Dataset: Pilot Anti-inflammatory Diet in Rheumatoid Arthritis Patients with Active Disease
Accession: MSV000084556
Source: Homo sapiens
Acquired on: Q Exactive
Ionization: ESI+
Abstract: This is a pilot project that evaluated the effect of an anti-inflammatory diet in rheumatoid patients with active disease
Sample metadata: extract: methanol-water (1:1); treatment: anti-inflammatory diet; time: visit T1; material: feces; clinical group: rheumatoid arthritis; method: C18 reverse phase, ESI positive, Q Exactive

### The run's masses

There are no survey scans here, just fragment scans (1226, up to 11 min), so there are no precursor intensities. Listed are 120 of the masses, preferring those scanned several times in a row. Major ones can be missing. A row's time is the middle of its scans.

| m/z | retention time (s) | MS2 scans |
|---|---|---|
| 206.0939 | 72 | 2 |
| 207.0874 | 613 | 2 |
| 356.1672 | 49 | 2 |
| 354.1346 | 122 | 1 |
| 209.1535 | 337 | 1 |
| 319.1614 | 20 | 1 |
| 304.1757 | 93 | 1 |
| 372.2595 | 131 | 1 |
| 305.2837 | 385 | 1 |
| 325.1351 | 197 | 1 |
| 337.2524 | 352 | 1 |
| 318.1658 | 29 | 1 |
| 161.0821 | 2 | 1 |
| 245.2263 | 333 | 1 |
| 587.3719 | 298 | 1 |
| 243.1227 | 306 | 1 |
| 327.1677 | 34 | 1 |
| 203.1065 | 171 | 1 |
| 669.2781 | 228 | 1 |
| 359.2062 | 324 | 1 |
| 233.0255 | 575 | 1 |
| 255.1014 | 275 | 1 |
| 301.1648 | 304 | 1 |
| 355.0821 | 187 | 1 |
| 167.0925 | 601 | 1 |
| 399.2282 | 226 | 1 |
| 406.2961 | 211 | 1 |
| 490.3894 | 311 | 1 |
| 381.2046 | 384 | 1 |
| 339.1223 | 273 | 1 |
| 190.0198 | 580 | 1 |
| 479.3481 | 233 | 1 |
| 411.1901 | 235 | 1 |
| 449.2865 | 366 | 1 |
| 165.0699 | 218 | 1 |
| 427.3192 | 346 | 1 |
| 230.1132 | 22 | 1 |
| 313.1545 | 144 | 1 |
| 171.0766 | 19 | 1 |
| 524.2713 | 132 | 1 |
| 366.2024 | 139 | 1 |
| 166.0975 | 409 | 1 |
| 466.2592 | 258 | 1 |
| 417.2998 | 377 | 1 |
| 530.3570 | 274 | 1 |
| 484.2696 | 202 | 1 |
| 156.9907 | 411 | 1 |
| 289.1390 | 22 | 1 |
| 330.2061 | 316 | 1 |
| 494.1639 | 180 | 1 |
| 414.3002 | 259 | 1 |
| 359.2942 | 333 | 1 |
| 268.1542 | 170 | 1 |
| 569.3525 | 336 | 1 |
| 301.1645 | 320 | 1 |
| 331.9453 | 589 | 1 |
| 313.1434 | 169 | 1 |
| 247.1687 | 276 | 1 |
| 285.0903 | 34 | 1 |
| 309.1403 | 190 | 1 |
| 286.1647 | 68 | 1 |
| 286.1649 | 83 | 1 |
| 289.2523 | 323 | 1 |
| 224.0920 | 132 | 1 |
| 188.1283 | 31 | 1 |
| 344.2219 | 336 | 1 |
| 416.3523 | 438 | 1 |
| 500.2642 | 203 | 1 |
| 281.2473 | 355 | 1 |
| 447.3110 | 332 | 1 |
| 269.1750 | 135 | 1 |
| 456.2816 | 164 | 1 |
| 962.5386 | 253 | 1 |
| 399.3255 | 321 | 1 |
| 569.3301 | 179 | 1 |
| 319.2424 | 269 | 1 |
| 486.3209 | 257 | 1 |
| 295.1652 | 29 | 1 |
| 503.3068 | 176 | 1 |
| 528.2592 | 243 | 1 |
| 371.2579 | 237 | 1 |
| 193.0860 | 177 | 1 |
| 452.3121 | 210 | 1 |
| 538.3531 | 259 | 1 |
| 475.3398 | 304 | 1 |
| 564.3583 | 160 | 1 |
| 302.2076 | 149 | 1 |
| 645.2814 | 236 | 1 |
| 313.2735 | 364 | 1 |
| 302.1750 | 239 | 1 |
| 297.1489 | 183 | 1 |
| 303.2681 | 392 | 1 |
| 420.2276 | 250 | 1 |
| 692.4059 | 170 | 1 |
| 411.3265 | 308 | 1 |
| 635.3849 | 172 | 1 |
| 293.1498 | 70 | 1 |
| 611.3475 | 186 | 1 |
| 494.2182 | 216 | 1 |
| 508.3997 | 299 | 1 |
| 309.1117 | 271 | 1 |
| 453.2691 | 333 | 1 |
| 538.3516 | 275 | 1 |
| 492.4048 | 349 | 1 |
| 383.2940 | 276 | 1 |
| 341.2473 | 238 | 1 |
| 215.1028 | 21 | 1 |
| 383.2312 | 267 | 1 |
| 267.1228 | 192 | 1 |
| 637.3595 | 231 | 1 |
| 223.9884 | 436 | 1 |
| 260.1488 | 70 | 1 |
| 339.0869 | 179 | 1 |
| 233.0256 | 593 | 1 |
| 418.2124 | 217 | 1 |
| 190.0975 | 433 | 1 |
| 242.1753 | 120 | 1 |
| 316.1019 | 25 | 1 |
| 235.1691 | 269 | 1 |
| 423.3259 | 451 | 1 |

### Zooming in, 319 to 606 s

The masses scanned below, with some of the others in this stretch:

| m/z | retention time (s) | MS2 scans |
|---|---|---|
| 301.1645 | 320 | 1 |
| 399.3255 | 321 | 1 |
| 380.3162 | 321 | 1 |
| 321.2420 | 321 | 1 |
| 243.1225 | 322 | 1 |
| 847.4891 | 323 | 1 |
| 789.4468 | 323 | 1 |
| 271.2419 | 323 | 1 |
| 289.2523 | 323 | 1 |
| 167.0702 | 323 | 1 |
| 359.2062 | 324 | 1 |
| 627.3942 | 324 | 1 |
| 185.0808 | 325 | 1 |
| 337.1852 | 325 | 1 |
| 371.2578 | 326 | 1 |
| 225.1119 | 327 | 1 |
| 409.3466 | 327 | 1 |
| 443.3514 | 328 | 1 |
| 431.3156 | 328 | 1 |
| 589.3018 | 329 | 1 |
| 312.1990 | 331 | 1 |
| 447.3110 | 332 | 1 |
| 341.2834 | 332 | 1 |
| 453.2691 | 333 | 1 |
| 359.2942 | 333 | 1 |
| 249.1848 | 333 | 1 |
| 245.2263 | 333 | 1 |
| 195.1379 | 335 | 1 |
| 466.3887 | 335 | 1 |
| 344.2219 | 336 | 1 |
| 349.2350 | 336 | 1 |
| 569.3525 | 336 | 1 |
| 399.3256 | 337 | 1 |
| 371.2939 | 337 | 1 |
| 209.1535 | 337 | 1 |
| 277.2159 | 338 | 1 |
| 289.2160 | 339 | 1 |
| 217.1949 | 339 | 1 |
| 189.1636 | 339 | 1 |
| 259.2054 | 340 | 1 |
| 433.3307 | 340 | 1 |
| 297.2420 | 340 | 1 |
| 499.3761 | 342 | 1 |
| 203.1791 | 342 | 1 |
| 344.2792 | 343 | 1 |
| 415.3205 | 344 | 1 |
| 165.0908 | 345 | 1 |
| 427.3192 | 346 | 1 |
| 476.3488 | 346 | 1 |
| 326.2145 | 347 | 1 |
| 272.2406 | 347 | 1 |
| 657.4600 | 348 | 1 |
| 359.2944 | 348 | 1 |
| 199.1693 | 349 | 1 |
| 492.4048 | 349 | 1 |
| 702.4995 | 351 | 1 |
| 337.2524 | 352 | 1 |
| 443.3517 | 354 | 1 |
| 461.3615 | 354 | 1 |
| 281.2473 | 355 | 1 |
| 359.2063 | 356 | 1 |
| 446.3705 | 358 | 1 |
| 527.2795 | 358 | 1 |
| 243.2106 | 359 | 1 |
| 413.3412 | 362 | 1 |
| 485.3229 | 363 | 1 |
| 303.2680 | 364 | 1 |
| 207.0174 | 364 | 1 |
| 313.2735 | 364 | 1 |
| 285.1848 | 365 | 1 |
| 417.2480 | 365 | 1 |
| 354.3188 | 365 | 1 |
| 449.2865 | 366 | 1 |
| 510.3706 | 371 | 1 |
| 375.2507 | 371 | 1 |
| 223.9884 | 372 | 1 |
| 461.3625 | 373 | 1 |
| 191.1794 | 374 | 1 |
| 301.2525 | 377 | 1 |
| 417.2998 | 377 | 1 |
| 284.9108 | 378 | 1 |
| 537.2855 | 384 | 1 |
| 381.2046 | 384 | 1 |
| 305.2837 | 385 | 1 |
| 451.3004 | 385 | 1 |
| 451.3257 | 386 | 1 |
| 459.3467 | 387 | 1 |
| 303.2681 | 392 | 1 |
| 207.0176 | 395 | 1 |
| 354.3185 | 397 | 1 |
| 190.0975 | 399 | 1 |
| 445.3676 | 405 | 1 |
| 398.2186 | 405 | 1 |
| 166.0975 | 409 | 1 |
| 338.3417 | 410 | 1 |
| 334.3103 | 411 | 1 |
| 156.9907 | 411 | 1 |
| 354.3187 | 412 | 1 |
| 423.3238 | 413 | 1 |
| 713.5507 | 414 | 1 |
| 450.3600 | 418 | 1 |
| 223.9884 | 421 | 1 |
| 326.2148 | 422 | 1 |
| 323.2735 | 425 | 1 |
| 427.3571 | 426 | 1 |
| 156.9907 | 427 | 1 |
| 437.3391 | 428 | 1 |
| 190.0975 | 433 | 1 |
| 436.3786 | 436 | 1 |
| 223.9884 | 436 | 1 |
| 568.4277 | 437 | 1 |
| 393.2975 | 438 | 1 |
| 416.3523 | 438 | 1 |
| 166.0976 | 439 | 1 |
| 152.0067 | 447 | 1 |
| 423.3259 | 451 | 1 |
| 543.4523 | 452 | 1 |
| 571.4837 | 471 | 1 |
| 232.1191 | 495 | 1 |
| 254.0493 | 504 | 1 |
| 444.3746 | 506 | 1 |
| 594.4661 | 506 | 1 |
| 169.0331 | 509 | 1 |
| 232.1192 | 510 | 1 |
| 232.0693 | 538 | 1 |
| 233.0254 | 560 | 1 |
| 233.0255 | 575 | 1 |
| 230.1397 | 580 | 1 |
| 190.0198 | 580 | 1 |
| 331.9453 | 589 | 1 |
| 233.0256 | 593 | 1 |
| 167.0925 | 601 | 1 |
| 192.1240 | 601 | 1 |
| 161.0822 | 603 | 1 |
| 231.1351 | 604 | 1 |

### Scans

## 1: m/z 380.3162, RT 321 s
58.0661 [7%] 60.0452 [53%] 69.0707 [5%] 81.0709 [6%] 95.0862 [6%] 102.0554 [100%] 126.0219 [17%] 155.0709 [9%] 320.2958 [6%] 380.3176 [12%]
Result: Ion formula C23H42NO3+; adduct and structure open.
Annotated peaks:
- 380.3176 precursor
- 320.2958 C21H38NO+ loss of C2H4O2
- 155.0709 C8H11O3+
- 102.0554 C4H8NO2+
- 95.0862 C7H11+
- 81.0709 C6H9+
- 69.0707 C5H9+
- 60.0452 C2H6NO+
- 58.0661 C3H8N+

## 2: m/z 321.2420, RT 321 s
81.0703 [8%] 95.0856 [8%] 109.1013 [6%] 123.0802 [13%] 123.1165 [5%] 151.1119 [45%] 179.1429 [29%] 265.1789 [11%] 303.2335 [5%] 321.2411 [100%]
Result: Ion formula C20H33O3+; adduct and structure open.
Annotated peaks:
- 321.2411 precursor
- 179.1429 C12H19O+
- 151.1119 C10H15O+
- 123.1165 C9H15+
- 123.0802 C8H11O+
- 109.1013 C8H13+
- 95.0856 C7H11+
- 81.0703 C6H9+

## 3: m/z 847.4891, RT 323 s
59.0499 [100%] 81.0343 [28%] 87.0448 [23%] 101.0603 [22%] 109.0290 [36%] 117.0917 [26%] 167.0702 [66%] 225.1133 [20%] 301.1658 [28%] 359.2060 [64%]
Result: Small ions: 117.0917 C6H13O2+, 109.0290 C6H5O2+, 101.0603 C5H9O2+. No confident formula. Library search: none.

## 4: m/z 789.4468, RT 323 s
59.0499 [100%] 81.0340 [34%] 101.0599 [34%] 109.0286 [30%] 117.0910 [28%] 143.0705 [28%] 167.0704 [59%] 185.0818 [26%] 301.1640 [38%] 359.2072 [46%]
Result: Small ions: 143.0705 C7H11O3+, 117.0910 C6H13O2+, 109.0286 C6H5O2+, 101.0599 C5H9O2+, 81.0340 C5H5O+. No confident formula. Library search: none.

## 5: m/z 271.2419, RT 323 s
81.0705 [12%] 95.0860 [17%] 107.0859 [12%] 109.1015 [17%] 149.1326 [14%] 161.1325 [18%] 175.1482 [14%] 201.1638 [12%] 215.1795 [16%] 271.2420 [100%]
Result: Ion formula C20H31+; adduct and structure open.
Annotated peaks:
- 271.2420 precursor
- 215.1795 C16H23+ loss of C4H8
- 201.1638 C15H21+ loss of C5H10
- 175.1482 C13H19+ loss of C7H12
- 161.1325 C12H17+
- 149.1326 C11H17+
- 109.1015 C8H13+
- 107.0859 C8H11+
- 95.0860 C7H11+
- 81.0705 C6H9+

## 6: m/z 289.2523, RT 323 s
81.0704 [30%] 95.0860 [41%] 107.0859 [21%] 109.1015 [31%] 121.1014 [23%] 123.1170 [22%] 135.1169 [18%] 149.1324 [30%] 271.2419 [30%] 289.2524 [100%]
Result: Ion formula C20H33O+; adduct and structure open.
Annotated peaks:
- 289.2524 precursor
- 271.2419 C20H31+ loss of H2O
- 149.1324 C11H17+
- 135.1169 C10H15+
- 123.1170 C9H15+
- 121.1014 C9H13+
- 109.1015 C8H13+
- 107.0859 C8H11+
- 95.0860 C7H11+
- 81.0704 C6H9+

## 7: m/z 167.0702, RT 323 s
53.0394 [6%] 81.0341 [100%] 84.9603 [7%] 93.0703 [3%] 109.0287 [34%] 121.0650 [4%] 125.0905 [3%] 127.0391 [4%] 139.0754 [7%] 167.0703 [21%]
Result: Ion formula C9H11O3+; adduct and structure open.
Annotated peaks:
- 167.0703 precursor
- 139.0754 C8H11O2+ loss of CO
- 109.0287 C6H5O2+ loss of C3H6O
- 81.0341 C5H5O+ loss of C4H6O2
- 53.0394 C4H5+

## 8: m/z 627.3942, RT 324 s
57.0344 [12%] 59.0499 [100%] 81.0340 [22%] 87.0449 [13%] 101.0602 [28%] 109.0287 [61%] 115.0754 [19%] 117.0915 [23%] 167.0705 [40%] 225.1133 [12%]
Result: Small ions: 117.0915 C6H13O2+, 115.0754 C6H11O2+, 109.0287 C6H5O2+, 101.0602 C5H9O2+, 81.0340 C5H5O+. No confident formula. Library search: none.

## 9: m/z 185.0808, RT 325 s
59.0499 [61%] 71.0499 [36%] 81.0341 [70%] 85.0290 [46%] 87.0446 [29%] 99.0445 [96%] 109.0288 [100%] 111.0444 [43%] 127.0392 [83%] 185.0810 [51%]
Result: Ion formula C9H13O4+; adduct and structure open.
Annotated peaks:
- 185.0810 precursor
- 127.0392 C6H7O3+ loss of C3H6O
- 111.0444 C6H7O2+ loss of C3H6O2
- 109.0288 C6H5O2+ loss of C3H8O2
- 99.0445 C5H7O2+ loss of C4H6O2
- 87.0446 C4H7O2+ loss of C5H6O2
- 85.0290 C4H5O2+
- 81.0341 C5H5O+
- 71.0499 C4H7O+
- 59.0499 C3H7O+

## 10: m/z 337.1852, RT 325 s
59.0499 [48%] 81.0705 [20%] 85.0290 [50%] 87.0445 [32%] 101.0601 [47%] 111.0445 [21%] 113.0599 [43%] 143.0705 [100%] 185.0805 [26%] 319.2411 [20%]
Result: Ion C15H29O8+, likely [M+H]+ of C15H28O8; structure open.
Annotated peaks:
- 185.0805 C9H13O4+
- 143.0705 C7H11O3+
- 113.0599 C6H9O2+
- 111.0445 C6H7O2+
- 101.0601 C5H9O2+
- 87.0445 C4H7O2+
- 85.0290 C4H5O2+
- 81.0705 C6H9+
- 59.0499 C3H7O+

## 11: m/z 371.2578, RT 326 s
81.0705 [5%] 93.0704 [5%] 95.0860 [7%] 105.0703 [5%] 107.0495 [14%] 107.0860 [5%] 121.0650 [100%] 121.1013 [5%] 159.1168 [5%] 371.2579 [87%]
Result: Ion C24H35O3+, likely [M+H]+ of C24H34O3; structure open.
Structure candidates for C24H34O3 [M+H]+, most likely first:
- 3-Oxochola-1,4-dien-24-oic Acid, CC(CCC(=O)O)C1CCC2C3CCC4=CC(=O)C=CC4(C)C3CCC12C, p=33%
- CC12CC3(CC3)C(=O)C=C1CCC1C2CCC2(C)C(CCC(=O)O)CCC12, p=4%
- something else, p=63%
Annotated peaks:
- 371.2579 precursor
- 159.1168 C12H15+
- 121.1013 C9H13+
- 121.0650 C8H9O+
- 107.0860 C8H11+
- 107.0495 C7H7O+
- 105.0703 C8H9+
- 95.0860 C7H11+
- 93.0704 C7H9+
- 81.0705 C6H9+

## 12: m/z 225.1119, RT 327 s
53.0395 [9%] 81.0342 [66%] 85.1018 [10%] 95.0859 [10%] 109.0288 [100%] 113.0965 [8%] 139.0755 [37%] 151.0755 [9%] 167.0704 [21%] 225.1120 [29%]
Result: Ion C12H17O4+, likely [M+H]+ of C12H16O4; structure open.
Annotated peaks:
- 225.1120 precursor
- 167.0704 C9H11O3+ loss of C3H6O
- 151.0755 C9H11O2+ loss of C3H6O2
- 139.0755 C8H11O2+ loss of C4H6O2
- 113.0965 C7H13O+
- 109.0288 C6H5O2+
- 95.0859 C7H11+
- 85.1018 C6H13+
- 81.0342 C5H5O+
- 53.0395 C4H5+

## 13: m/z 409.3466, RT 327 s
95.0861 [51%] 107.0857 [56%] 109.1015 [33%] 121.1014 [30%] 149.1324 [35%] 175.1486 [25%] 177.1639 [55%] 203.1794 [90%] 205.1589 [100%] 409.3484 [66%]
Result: Ion formula C29H45O+; adduct and structure open.
Annotated peaks:
- 409.3484 precursor
- 205.1589 C14H21O+
- 203.1794 C15H23+
- 177.1639 C13H21+
- 175.1486 C13H19+
- 149.1324 C11H17+
- 121.1014 C9H13+
- 109.1015 C8H13+
- 107.0857 C8H11+
- 95.0861 C7H11+

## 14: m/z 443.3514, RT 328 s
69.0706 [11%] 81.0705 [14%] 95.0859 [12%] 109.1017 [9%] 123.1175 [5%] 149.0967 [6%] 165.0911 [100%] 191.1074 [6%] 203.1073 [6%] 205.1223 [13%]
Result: Ion formula C29H47O3+; adduct and structure open. Likely class: Prenol lipids.
Structure candidates, most likely first:
- 13'-carboxy-alpha-tocopherol, Cc1c(C)c2c(c(C)c1O)CCC(C)(CCCC(C)CCCC(C)CCCC(C)C(=O)O)O2 as [M+H-H2O]+, p=17%
- CC(C)=CCCC(C)=CCCC(C)=CCCC(C)(O)CCc1c(C)c(O)c(C)c(C)c1O as [M+H]+, p=6%
- CC(C=O)=CCCC(C)CCCC(C)CCCC1(C)CCc2c(C)c(O)c(C)c(C)c2O1 as [M+H]+ (in silico), p=4%
- something else, p=73%
Annotated peaks:
- 205.1223 C13H17O2+
- 203.1073 C13H15O2+
- 191.1074 C12H15O2+
- 165.0911 C10H13O2+
- 149.0967 C10H13O+
- 123.1175 C9H15+
- 109.1017 C8H13+
- 95.0859 C7H11+
- 81.0705 C6H9+
- 69.0706 C5H9+

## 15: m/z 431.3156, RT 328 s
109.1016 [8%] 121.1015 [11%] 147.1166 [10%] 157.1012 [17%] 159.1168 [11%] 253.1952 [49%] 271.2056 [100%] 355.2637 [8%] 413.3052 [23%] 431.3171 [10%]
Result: Level 3: related to the [M+H]+ ion of diosgenin, CC1CCC2(OC1)OC1CC3C4CC=C5CC(O)CCC5(C)C4CCC3(C)C1C2C, with +O (+15.9949 Da). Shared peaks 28, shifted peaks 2. Formula C27H42O4, [M+H]+. Reads as an extra oxygen (hydroxylated or oxidized form). The formula is firmer than the structure.
Annotated peaks:
- 431.3171 precursor
- 271.2056 C19H27O+
- 253.1952 C19H25+
- 159.1168 C12H15+
- 157.1012 C12H13+
- 147.1166 C11H15+
- 121.1015 C9H13+
- 109.1016 C8H13+

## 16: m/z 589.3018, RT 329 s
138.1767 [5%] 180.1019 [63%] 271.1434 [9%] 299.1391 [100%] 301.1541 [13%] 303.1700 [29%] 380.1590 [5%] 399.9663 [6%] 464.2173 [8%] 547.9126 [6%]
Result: Ion C33H41N4O6+, likely [M+H]+ of C33H40N4O6; structure open. Likely class: Tetrapyrroles and derivatives.
Annotated peaks:
- 464.2173 C26H30N3O5+
- 303.1700 C17H23N2O3+
- 301.1541 C17H21N2O3+
- 299.1391 C17H19N2O3+
- 180.1019 C10H14NO2+

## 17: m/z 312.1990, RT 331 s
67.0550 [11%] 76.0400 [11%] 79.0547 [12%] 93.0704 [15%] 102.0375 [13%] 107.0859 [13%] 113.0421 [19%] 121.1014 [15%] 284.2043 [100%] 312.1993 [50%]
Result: Ion formula C17H30NO2S+; adduct and structure open.
Annotated peaks:
- 312.1993 precursor
- 284.2043 C16H30NOS+ loss of CO
- 121.1014 C9H13+
- 113.0421 C6H9S+
- 107.0859 C8H11+
- 102.0375 C4H8NS+
- 93.0704 C7H9+
- 79.0547 C6H7+
- 76.0400 C2H6NO2+
- 67.0550 C5H7+

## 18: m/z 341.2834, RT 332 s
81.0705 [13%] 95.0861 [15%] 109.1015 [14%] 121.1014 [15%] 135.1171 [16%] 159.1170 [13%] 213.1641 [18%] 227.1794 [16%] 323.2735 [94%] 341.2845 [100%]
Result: Ion formula C24H37O+; adduct and structure open. Likely class: Steroids and steroid derivatives.
Structure candidates, most likely first:
- CC(CCC=O)C1CCC2C3CCC4CC(O)CCC4(C)C3=CCC12C as [M+H-H2O]+, p=4%
- CC(=O)CCCC1CCC2C3CC=C4CC(O)CCC4(C)C3CCC12C as [M+H-H2O]+, p=3%
- Lithocholic acid, CC(CCC(=O)O)C1CCC2C3CCC4CC(O)CCC4(C)C3CCC12C as [M+H-2H2O]+, p=3%
- something else, p=90%
Annotated peaks:
- 341.2845 precursor
- 323.2735 C24H35+ loss of H2O
- 227.1794 C17H23+
- 213.1641 C16H21+
- 159.1170 C12H15+
- 135.1171 C10H15+
- 121.1014 C9H13+
- 109.1015 C8H13+
- 95.0861 C7H11+
- 81.0705 C6H9+

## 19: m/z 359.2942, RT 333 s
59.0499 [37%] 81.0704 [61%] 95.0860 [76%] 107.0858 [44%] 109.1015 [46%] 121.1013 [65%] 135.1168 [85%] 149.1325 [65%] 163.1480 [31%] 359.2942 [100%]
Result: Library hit: Lithocholic acid; C24H40O3; [M+H-H2O]+; C1CC2(C)C(CCC3C2CCC2(C)C(C(C)CCC(=O)O)CCC32)CC1O.
Annotated peaks:
- 359.2942 precursor
- 163.1480 C12H19+
- 149.1325 C11H17+
- 135.1168 C10H15+
- 121.1013 C9H13+
- 109.1015 C8H13+
- 107.0858 C8H11+
- 95.0860 C7H11+
- 81.0704 C6H9+

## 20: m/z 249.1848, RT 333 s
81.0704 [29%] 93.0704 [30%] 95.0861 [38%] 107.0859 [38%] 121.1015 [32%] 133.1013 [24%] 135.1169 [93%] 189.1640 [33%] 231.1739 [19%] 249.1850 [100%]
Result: Ion formula C16H25O2+; adduct and structure open.
Annotated peaks:
- 249.1850 precursor
- 231.1739 C16H23O+ loss of H2O
- 189.1640 C14H21+ loss of C2H4O2
- 135.1169 C10H15+
- 133.1013 C10H13+
- 121.1015 C9H13+
- 107.0859 C8H11+
- 95.0861 C7H11+
- 93.0704 C7H9+
- 81.0704 C6H9+

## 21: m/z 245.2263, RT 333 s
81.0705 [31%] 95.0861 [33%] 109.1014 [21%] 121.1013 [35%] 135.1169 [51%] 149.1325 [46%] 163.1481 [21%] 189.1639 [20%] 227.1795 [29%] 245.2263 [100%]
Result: Ion formula C18H29+; adduct and structure open.
Annotated peaks:
- 245.2263 precursor
- 189.1639 C14H21+ loss of C4H8
- 163.1481 C12H19+ loss of C6H10
- 149.1325 C11H17+ loss of C7H12
- 135.1169 C10H15+
- 121.1013 C9H13+
- 109.1014 C8H13+
- 95.0861 C7H11+
- 81.0705 C6H9+

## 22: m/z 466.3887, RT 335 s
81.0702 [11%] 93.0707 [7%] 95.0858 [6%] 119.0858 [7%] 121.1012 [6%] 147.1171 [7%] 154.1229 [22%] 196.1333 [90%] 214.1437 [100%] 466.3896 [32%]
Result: Best ion formula, uncertain: C28H52NO4+.
Annotated peaks:
- 466.3896 precursor
- 214.1437 C11H20NO3+
- 196.1333 C11H18NO2+
- 154.1229 C9H16NO+
- 147.1171 C11H15+
- 121.1012 C9H13+
- 119.0858 C9H11+
- 95.0858 C7H11+
- 93.0707 C7H9+
- 81.0702 C6H9+

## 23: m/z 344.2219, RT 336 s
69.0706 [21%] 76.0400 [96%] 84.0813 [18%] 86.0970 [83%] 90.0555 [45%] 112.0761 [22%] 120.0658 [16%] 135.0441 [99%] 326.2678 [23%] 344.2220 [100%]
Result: Ion C21H30NO3+, likely [M+H]+ of C21H29NO3; structure open. Likely class: Benzodioxoles.
Annotated peaks:
- 344.2220 precursor
- 135.0441 C8H7O2+
- 120.0658 C4H10NO3+
- 112.0761 C6H10NO+
- 90.0555 C3H8NO2+
- 86.0970 C5H12N+
- 84.0813 C5H10N+
- 76.0400 C2H6NO2+
- 69.0706 C5H9+

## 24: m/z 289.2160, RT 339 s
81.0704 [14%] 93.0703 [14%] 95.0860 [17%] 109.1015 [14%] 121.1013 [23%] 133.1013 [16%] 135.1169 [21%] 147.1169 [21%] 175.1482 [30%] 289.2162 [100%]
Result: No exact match. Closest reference: FA 20:4;O ([M+H-H2O]+ 303.2319), shifted by -14.0157 (-CH2). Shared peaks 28, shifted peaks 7. Ion formula C19H29O2+. The formula is firmer than the structure.
Annotated peaks:
- 289.2162 precursor
- 175.1482 C13H19+
- 147.1169 C11H15+
- 135.1169 C10H15+
- 133.1013 C10H13+
- 121.1013 C9H13+
- 109.1015 C8H13+
- 95.0860 C7H11+
- 93.0703 C7H9+
- 81.0704 C6H9+

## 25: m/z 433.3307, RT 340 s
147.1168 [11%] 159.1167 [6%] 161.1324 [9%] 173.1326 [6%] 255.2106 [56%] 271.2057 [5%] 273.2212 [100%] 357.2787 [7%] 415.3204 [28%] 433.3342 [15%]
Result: Tentatively Barbourgenin, CC1C2C(CC3C4CCC5CC(O)CCC5(C)C4CCC32C)OC12CCC(CO)CO2 or a related isomer (C27H44O4, [M+H]+).
Structure candidates for C27H44O4 [M+H]+, most likely first:
- Barbourgenin, CC1C2C(CC3C4CCC5CC(O)CCC5(C)C4CCC32C)OC12CCC(CO)CO2, p=5%
- CC1C2C(CC3C4CCC5CC(O)CCC5(C)C4CCC32C)OC12CCC(C)(O)CO2, p=5%
- CC1COC2(OC3CC4C5CCC6CC(O)CCC6(C)C5CCC4(C)C3C2C)C(O)C1, p=4%
- CC1COC(C2(O)OC3CC4C5CCC6CC(O)CCC6(C)C5CCC4(C)C3C2C)C1, p=3%
- something else, p=83%
Annotated peaks:
- 433.3342 precursor
- 415.3204 C27H43O3+ loss of H2O
- 357.2787 C24H37O2+ loss of C3H8O2
- 273.2212 C19H29O+
- 271.2057 C19H27O+
- 255.2106 C19H27+
- 173.1326 C13H17+
- 161.1324 C12H17+
- 159.1167 C12H15+
- 147.1168 C11H15+

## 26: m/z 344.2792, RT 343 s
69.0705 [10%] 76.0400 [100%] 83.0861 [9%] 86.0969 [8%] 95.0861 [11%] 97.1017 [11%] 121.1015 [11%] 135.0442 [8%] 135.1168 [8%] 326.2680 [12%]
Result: Ion formula C19H38NO4+; adduct and structure open. Likely class: Carboxylic acids and derivatives.
Annotated peaks:
- 135.1168 C10H15+
- 135.0442 C8H7O2+
- 121.1015 C9H13+
- 97.1017 C7H13+
- 95.0861 C7H11+
- 86.0969 C5H12N+
- 83.0861 C6H11+
- 76.0400 C2H6NO2+
- 69.0705 C5H9+

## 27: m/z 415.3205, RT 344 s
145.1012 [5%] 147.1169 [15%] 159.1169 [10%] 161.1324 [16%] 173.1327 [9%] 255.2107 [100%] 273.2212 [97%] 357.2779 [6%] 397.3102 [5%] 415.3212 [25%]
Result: Elutes with scan 25, and together they fit one molecule, C27H44O4, as [M+H]+ there and [M+H-H2O]+ here. The ion is then C27H43O3+.
Annotated peaks:
- 415.3212 precursor
- 273.2212 C19H29O+
- 255.2107 C19H27+
- 173.1327 C13H17+
- 161.1324 C12H17+
- 159.1169 C12H15+
- 147.1169 C11H15+
- 145.1012 C11H13+

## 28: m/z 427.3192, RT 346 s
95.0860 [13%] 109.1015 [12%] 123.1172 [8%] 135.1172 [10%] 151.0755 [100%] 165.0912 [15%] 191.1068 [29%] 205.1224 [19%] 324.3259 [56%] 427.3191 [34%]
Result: Ion formula C28H43O3+; adduct and structure open.
Annotated peaks:
- 427.3191 precursor
- 205.1224 C13H17O2+
- 191.1068 C12H15O2+
- 165.0912 C10H13O2+
- 151.0755 C9H11O2+
- 135.1172 C10H15+
- 123.1172 C9H15+
- 109.1015 C8H13+
- 95.0860 C7H11+

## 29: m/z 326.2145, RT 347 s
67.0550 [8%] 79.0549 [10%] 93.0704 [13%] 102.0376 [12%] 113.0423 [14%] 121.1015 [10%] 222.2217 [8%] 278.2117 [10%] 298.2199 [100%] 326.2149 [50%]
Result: Ion formula C18H32NO2S+; adduct and structure open.
Annotated peaks:
- 326.2149 precursor
- 298.2199 C17H32NOS+ loss of CO
- 278.2117 C17H28NO2+ loss of CH4S
- 222.2217 C15H28N+
- 121.1015 C9H13+
- 113.0423 C6H9S+
- 102.0376 C4H8NS+
- 93.0704 C7H9+
- 79.0549 C6H7+
- 67.0550 C5H7+

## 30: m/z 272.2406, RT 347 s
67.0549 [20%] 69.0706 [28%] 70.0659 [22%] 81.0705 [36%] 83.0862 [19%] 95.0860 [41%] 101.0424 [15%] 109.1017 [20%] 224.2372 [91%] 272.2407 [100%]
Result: Ion C16H34NS+, likely [M+H]+ of C16H33NS; structure open.
Annotated peaks:
- 272.2407 precursor
- 224.2372 C15H30N+ loss of CH4S
- 109.1017 C8H13+
- 101.0424 C5H9S+
- 95.0860 C7H11+
- 83.0862 C6H11+
- 81.0705 C6H9+
- 70.0659 C4H8N+
- 69.0706 C5H9+
- 67.0549 C5H7+

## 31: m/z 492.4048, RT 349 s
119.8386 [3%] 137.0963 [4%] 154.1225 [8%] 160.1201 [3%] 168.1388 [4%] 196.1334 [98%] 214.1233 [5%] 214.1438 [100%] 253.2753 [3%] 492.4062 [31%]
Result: Best ion formula, uncertain: C30H54NO4+.
Annotated peaks:
- 492.4062 precursor
- 214.1438 C11H20NO3+
- 214.1233 C14H16NO+
- 196.1334 C11H18NO2+
- 168.1388 C10H18NO+
- 154.1225 C9H16NO+

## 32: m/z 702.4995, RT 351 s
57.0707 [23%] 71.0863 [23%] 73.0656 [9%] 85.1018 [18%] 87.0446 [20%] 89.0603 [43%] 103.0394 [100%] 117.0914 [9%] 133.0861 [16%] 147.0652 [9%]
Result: Tentatively CCCCCCCCCCCCOCCOCCOCCOCCOCCOCCOCCOCCOCCOCCOCC(=O)O or a related isomer (C34H68O13, [M+NH4]+).
Annotated peaks:
- 147.0652 C6H11O4+
- 133.0861 C6H13O3+
- 117.0914 C6H13O2+
- 103.0394 C4H7O3+
- 89.0603 C4H9O2+
- 87.0446 C4H7O2+
- 85.1018 C6H13+
- 73.0656 C4H9O+
- 71.0863 C5H11+
- 57.0707 C4H9+

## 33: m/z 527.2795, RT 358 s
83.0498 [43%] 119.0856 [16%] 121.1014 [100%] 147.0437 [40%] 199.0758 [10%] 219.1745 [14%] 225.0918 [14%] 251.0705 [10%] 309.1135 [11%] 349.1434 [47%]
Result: Ion C34H39O5+, likely [M+H]+ of C34H38O5; structure open.
Annotated peaks:
- 349.1434 C22H21O4+
- 309.1135 C19H17O4+
- 251.0705 C16H11O3+
- 225.0918 C15H13O2+
- 219.1745 C15H23O+
- 199.0758 C13H11O2+
- 147.0437 C9H7O2+
- 121.1014 C9H13+
- 119.0856 C9H11+
- 83.0498 C5H7O+

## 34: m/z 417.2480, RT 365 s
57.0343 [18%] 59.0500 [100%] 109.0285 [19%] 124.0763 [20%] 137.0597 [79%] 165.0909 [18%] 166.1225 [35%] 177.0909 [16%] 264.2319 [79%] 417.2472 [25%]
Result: Best ion formula, uncertain: C21H37O8+.
Annotated peaks:
- 417.2472 precursor
- 177.0909 C11H13O2+
- 165.0909 C10H13O2+
- 137.0597 C8H9O2+
- 109.0285 C6H5O2+
- 59.0500 C3H7O+
- 57.0343 C3H5O+

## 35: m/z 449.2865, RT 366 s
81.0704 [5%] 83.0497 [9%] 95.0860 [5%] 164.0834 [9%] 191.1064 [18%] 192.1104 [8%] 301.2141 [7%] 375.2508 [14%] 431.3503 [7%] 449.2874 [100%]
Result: Small ions: 95.0860 C7H11+, 83.0497 C5H7O+, 81.0704 C6H9+. No confident formula. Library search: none.

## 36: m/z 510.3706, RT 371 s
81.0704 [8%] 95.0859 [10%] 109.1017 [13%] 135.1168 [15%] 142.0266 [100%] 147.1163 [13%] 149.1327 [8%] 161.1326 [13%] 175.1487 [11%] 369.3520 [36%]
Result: Level 3: C29H52NO4P | [M+H]+ | CC(C)CCCC(C)C1CCC2C3CC=C4CC(OP(=O)(O)OCCN)CCC4(C)C3CCC12C or isomer.
Annotated peaks:
- 369.3520 C27H45+
- 175.1487 C13H19+
- 161.1326 C12H17+
- 149.1327 C11H17+
- 147.1163 C11H15+
- 142.0266 C2H9NO4P+
- 135.1168 C10H15+
- 109.1017 C8H13+
- 95.0859 C7H11+
- 81.0704 C6H9+

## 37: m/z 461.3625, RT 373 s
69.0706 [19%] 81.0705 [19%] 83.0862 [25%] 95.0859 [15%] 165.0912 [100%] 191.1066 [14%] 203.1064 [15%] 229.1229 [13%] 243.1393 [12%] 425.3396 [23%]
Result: Ion C29H49O4+, likely [M+H]+ of C29H48O4; structure open. Likely class: Prenol lipids.
Structure candidates for C29H48O4 [M+H]+, most likely first:
- 13'-carboxy-alpha-tocopherol, Cc1c(C)c2c(c(C)c1O)CCC(C)(CCCC(C)CCCC(C)CCCC(C)C(=O)O)O2, p=29%
- something else, p=71%
Annotated peaks:
- 243.1393 C16H19O2+
- 229.1229 C15H17O2+
- 203.1064 C13H15O2+
- 191.1066 C12H15O2+
- 165.0912 C10H13O2+
- 95.0859 C7H11+
- 83.0862 C6H11+
- 81.0705 C6H9+
- 69.0706 C5H9+

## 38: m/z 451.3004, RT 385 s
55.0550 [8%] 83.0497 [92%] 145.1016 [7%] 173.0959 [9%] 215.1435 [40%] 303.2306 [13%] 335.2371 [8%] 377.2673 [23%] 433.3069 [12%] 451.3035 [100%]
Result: Small ions: 145.1016 C11H13+, 83.0497 C5H7O+. No confident formula. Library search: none.

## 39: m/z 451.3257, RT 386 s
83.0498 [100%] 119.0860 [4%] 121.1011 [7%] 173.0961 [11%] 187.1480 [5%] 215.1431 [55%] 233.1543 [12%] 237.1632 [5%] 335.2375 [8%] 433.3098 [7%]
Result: Ranked ion formulas (unconfirmed): C23H47O8+ 0.63. The first would be C23H46O8 as [M+H]+. If C23H47O8+: fragment formulas: 237.1632 C18H21+, 233.1543 C15H21O2+, 215.1431 C15H19O+, 187.1480 C14H19+, 173.0961 C12H13O+, 121.1011 C9H13+, 119.0860 C9H11+, 83.0498 C5H7O+. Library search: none.

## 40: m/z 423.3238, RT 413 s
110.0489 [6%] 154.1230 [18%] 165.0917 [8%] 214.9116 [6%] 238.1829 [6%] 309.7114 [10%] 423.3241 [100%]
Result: Ion formula C27H44NaO2+; adduct and structure open. Another ion of the same compound would help confirm this.

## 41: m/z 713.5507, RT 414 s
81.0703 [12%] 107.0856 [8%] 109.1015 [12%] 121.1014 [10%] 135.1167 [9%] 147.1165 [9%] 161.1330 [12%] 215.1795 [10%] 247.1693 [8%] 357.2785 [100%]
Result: Possibly a dimer of the ion at 357.2785. Small ions: 161.1330 C12H17+, 135.1167 C10H15+, 121.1014 C9H13+, 109.1015 C8H13+, 107.0856 C8H11+, 81.0703 C6H9+. No confident formula. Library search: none.

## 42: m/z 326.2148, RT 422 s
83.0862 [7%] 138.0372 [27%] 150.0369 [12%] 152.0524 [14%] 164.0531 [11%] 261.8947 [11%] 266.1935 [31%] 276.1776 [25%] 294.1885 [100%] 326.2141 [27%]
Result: Ion C18H32NO2S+, likely [M+H]+ of C18H31NO2S; structure open.
Structure candidates for C18H31NO2S [M+H]+, most likely first:
- CCCCCCCCCCCCCc1scnc1C(=O)OC (in silico), p=14%
- something else, p=86%
Annotated peaks:
- 326.2141 precursor
- 294.1885 C17H28NOS+ loss of CH4O
- 276.1776 C17H26NS+
- 266.1935 C16H28NS+ loss of C2H4O2
- 164.0531 C9H10NS+
- 152.0524 C8H10NS+
- 150.0369 C8H8NS+
- 138.0372 C7H8NS+
- 83.0862 C6H11+

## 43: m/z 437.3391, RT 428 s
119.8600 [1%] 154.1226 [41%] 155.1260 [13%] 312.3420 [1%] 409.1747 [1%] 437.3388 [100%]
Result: Ion formula C28H46NaO2+; adduct and structure open. Another ion of the same compound would help confirm this.

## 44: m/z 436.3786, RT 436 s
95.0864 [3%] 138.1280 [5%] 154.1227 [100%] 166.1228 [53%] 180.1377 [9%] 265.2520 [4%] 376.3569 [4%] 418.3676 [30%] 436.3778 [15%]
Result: Ion formula C27H50NO3+; adduct and structure open.
Annotated peaks:
- 436.3778 precursor
- 418.3676 C27H48NO2+ loss of H2O
- 376.3569 C25H46NO+ loss of C2H4O2
- 180.1377 C11H18NO+
- 166.1228 C10H16NO+
- 154.1227 C9H16NO+
- 138.1280 C9H16N+

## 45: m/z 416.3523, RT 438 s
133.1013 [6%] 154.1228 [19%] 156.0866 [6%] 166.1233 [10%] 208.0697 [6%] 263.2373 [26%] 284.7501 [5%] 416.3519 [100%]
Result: Ion formula C27H46NO2+; adduct and structure open.
Structure candidates for C27H45NO2 [M+H]+, most likely first:
- CCN(CC)C(=O)C(C)=CCCC(C)=CCCC(C)=CCCC(C)=CCCC(C)=O, p=11%
- CCN(CC(C)=CCCC(C)=CCCC(C)=CCCC(C)=CCCC(C)=O)C(C)=O, p=7%
- Tomatidine, CC1CCC2(NC1)OC1CC3C4CCC5CC(O)CCC5(C)C4CCC3(C)C1C2C, p=5%
- something else, p=77%
Annotated peaks:
- 416.3519 precursor
- 263.2373 C18H31O+
- 166.1233 C10H16NO+
- 154.1228 C9H16NO+
- 133.1013 C10H13+

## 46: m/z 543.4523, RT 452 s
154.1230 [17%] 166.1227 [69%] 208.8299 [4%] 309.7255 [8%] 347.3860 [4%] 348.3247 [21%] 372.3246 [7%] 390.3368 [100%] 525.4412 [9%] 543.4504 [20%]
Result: Level 4: C34H58N2O3 | [M+H]+.
Annotated peaks:
- 543.4504 precursor
- 525.4412 C34H57N2O2+ loss of H2O
- 390.3368 C25H44NO2+
- 166.1227 C10H16NO+
- 154.1230 C9H16NO+

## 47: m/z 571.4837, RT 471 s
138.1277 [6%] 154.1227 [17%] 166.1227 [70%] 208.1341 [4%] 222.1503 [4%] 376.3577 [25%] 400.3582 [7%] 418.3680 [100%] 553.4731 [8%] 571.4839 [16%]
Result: C36H63N2O3+ fits the precursor's mass; [M+H]+ of C36H62N2O3. Structure not assigned.
Annotated peaks:
- 571.4839 precursor
- 553.4731 C36H61N2O2+ loss of H2O
- 418.3680 C27H48NO2+
- 400.3582 C27H46NO+
- 376.3577 C25H46NO+
- 166.1227 C10H16NO+
- 154.1227 C9H16NO+
- 138.1277 C9H16N+

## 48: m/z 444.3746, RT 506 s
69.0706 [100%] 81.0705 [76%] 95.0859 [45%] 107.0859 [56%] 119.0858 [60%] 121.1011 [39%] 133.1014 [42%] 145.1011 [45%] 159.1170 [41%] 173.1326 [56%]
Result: Small ions: 173.1326 C13H17+, 159.1170 C12H15+, 145.1011 C11H13+, 133.1014 C10H13+, 121.1011 C9H13+, 119.0858 C9H11+, 107.0859 C8H11+, 95.0859 C7H11+, 81.0705 C6H9+. No confident formula. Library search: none.

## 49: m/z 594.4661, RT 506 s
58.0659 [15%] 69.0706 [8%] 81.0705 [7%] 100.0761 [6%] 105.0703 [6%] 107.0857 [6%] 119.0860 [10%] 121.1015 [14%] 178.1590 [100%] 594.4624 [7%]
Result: Small ions: 121.1015 C9H13+, 119.0860 C9H11+, 107.0857 C8H11+, 105.0703 C8H9+, 100.0761 C5H10NO+, 81.0705 C6H9+. Ranked ion formulas (unconfirmed): C42H60NO+ 0.23. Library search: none.

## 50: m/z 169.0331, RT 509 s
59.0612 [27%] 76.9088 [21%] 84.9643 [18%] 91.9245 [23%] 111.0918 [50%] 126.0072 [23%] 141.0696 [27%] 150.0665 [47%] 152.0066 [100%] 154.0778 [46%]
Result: Ion formula C3H6N4NaO3+; adduct and structure open. A better scan would help confirm this.

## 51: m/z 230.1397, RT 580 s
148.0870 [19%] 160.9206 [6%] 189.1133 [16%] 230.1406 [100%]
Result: Ion formula C12H16N5+; adduct and structure open.
Annotated peaks:
- 230.1406 precursor
- 189.1133 C10H13N4+ loss of C2H3N
- 148.0870 C8H10N3+ loss of C4H6N2

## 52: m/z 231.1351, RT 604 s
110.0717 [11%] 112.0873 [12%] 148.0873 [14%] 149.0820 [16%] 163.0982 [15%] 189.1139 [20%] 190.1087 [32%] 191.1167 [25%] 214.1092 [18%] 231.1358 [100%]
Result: Ion formula C11H15N6+; adduct and structure open. Another ion of the same compound would help confirm this.
Annotated peaks:
- 231.1358 precursor
- 214.1092 C11H12N5+ loss of NH3
- 191.1167 C9H13N5+•
- 190.1087 C9H12N5+ loss of C2H3N
- 189.1139 C10H13N4+ loss of CH2N2
- 163.0982 C8H11N4+ loss of C3H4N2
- 149.0820 C7H9N4+ loss of C4H6N2
- 148.0873 C8H10N3+ loss of C3H5N3
- 112.0873 C5H10N3+
- 110.0717 C5H8N3+

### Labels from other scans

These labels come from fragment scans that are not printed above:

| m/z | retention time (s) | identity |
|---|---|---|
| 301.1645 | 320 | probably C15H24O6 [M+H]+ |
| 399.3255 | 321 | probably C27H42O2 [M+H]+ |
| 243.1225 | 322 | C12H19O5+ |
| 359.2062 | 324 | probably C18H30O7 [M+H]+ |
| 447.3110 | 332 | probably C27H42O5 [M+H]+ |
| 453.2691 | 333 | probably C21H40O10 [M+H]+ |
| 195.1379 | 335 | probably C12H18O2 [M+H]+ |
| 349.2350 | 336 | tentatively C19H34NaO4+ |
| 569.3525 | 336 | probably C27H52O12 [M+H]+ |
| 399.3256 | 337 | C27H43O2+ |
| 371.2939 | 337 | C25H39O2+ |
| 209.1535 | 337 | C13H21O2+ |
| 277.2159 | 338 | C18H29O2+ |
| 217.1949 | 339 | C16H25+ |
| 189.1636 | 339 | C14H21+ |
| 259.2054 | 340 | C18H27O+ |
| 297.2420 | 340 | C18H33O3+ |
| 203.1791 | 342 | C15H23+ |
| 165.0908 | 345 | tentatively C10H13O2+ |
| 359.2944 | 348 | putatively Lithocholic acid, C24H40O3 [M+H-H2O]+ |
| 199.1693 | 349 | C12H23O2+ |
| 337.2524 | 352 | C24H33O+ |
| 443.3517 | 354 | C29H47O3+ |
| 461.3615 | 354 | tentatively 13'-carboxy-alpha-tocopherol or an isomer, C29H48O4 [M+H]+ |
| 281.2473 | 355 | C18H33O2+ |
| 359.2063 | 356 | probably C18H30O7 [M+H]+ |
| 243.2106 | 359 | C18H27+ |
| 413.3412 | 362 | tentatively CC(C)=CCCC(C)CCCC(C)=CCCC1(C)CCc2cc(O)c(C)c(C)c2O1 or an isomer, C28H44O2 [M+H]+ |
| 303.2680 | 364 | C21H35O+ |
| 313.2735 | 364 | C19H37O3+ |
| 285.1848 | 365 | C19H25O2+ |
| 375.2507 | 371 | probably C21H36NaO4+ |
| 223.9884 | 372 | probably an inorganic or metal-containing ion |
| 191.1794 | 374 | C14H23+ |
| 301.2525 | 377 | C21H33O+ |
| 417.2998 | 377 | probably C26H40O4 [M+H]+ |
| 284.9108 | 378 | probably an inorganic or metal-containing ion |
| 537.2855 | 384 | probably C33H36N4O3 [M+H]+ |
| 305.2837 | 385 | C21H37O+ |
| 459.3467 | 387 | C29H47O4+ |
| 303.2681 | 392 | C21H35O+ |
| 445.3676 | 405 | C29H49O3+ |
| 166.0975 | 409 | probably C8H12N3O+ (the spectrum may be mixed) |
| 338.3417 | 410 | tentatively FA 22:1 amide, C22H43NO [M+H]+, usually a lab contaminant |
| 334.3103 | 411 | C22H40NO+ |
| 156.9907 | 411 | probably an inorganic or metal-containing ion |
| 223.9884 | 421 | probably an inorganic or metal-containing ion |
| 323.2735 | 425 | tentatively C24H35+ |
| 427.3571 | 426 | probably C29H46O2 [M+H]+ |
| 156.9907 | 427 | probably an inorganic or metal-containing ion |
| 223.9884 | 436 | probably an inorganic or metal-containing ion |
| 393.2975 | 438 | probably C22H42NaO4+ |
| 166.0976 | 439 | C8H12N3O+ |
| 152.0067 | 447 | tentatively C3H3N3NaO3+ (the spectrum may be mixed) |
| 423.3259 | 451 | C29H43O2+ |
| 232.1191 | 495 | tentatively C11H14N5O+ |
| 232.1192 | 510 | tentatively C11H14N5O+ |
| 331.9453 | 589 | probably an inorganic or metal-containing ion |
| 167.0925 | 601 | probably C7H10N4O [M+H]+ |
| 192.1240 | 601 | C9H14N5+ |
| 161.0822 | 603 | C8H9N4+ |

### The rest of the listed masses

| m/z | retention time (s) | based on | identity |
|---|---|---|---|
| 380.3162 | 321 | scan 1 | C23H42NO3+ |
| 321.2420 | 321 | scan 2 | C20H33O3+ |
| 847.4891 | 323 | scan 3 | unlabelled |
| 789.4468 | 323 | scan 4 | unlabelled |
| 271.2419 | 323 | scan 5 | C20H31+ |
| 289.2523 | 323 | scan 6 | C20H33O+ |
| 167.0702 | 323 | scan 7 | C9H11O3+ |
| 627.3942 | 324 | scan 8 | unlabelled |
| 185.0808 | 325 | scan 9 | C9H13O4+ |
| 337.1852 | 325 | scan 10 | probably C15H28O8 [M+H]+ |
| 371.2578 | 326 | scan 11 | probably C24H34O3 [M+H]+ |
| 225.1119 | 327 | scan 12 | probably C12H16O4 [M+H]+ |
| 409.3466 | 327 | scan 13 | C29H45O+ |
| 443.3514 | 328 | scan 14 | C29H47O3+ |
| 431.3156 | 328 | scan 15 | probably C27H42O4 [M+H]+ |
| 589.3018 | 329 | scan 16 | probably C33H40N4O6 [M+H]+ |
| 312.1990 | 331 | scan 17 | C17H30NO2S+ |
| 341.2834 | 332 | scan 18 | C24H37O+ |
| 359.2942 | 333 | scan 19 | putatively Lithocholic acid, C24H40O3 [M+H-H2O]+ |
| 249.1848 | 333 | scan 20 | C16H25O2+ |
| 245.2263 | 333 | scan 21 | C18H29+ |
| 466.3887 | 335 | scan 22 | tentatively C28H52NO4+ |
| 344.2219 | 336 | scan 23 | probably C21H29NO3 [M+H]+ |
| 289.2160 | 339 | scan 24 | C19H29O2+ |
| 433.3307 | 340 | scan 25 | tentatively Barbourgenin or an isomer, C27H44O4 [M+H]+ |
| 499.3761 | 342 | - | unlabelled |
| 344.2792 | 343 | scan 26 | C19H38NO4+ |
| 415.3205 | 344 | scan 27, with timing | probably [M+H-H2O]+ of the molecule that gives 433.3307 (tentatively Barbourgenin or an isomer) |
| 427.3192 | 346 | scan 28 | C28H43O3+ |
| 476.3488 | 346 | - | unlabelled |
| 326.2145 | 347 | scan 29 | C18H32NO2S+ |
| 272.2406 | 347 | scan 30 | probably C16H33NS [M+H]+ |
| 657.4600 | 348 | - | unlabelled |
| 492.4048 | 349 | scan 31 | tentatively C30H54NO4+ |
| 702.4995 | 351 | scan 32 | tentatively CCCCCCCCCCCCOCCOCCOCCOCCOCCOCCOCCOCCOCCOCCOCC(=O)O or an isomer, C34H68O13 [M+NH4]+, usually a lab contaminant |
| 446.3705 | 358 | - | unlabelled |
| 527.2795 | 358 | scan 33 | probably C34H38O5 [M+H]+ |
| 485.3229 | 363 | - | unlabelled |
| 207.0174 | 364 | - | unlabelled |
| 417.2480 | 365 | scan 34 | tentatively C21H37O8+ |
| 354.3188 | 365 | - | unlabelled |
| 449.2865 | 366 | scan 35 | unlabelled |
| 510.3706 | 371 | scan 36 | tentatively CC(C)CCCC(C)C1CCC2C3CC=C4CC(OP(=O)(O)OCCN)CCC4(C)C3CCC12C or an isomer, C29H52NO4P [M+H]+ |
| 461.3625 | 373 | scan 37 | probably C29H48O4 [M+H]+ |
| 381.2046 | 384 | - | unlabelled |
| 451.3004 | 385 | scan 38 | unlabelled |
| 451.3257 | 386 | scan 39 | unlabelled |
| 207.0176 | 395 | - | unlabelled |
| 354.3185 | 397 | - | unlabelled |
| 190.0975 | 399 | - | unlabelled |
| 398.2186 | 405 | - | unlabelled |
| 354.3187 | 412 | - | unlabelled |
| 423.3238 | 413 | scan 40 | probably C27H44NaO2+ |
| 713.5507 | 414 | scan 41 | unlabelled |
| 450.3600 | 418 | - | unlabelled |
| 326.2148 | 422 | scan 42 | probably C18H31NO2S [M+H]+ |
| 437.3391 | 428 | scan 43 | probably C28H46NaO2+ |
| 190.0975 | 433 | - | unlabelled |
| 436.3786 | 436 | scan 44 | C27H50NO3+ |
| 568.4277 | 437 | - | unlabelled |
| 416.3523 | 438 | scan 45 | C27H46NO2+ |
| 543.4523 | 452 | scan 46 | probably C34H58N2O3 [M+H]+ |
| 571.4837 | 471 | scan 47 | probably C36H62N2O3 [M+H]+ |
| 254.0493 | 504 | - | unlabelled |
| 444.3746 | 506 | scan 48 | unlabelled |
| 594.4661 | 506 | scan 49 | unlabelled |
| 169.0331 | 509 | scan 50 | probably C3H6N4NaO3+ |
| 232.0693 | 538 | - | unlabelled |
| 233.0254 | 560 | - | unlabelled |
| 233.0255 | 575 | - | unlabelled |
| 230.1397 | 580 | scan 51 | C12H16N5+ |
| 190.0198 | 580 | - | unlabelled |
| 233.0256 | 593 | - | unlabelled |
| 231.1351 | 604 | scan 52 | probably C11H15N6+ |

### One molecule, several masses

- At 340 s, 2 masses probably come from one molecule, tentatively Barbourgenin or an isomer (C27H44O4): 433.3307 [M+H]+ and 415.3205 [M+H-H2O]+.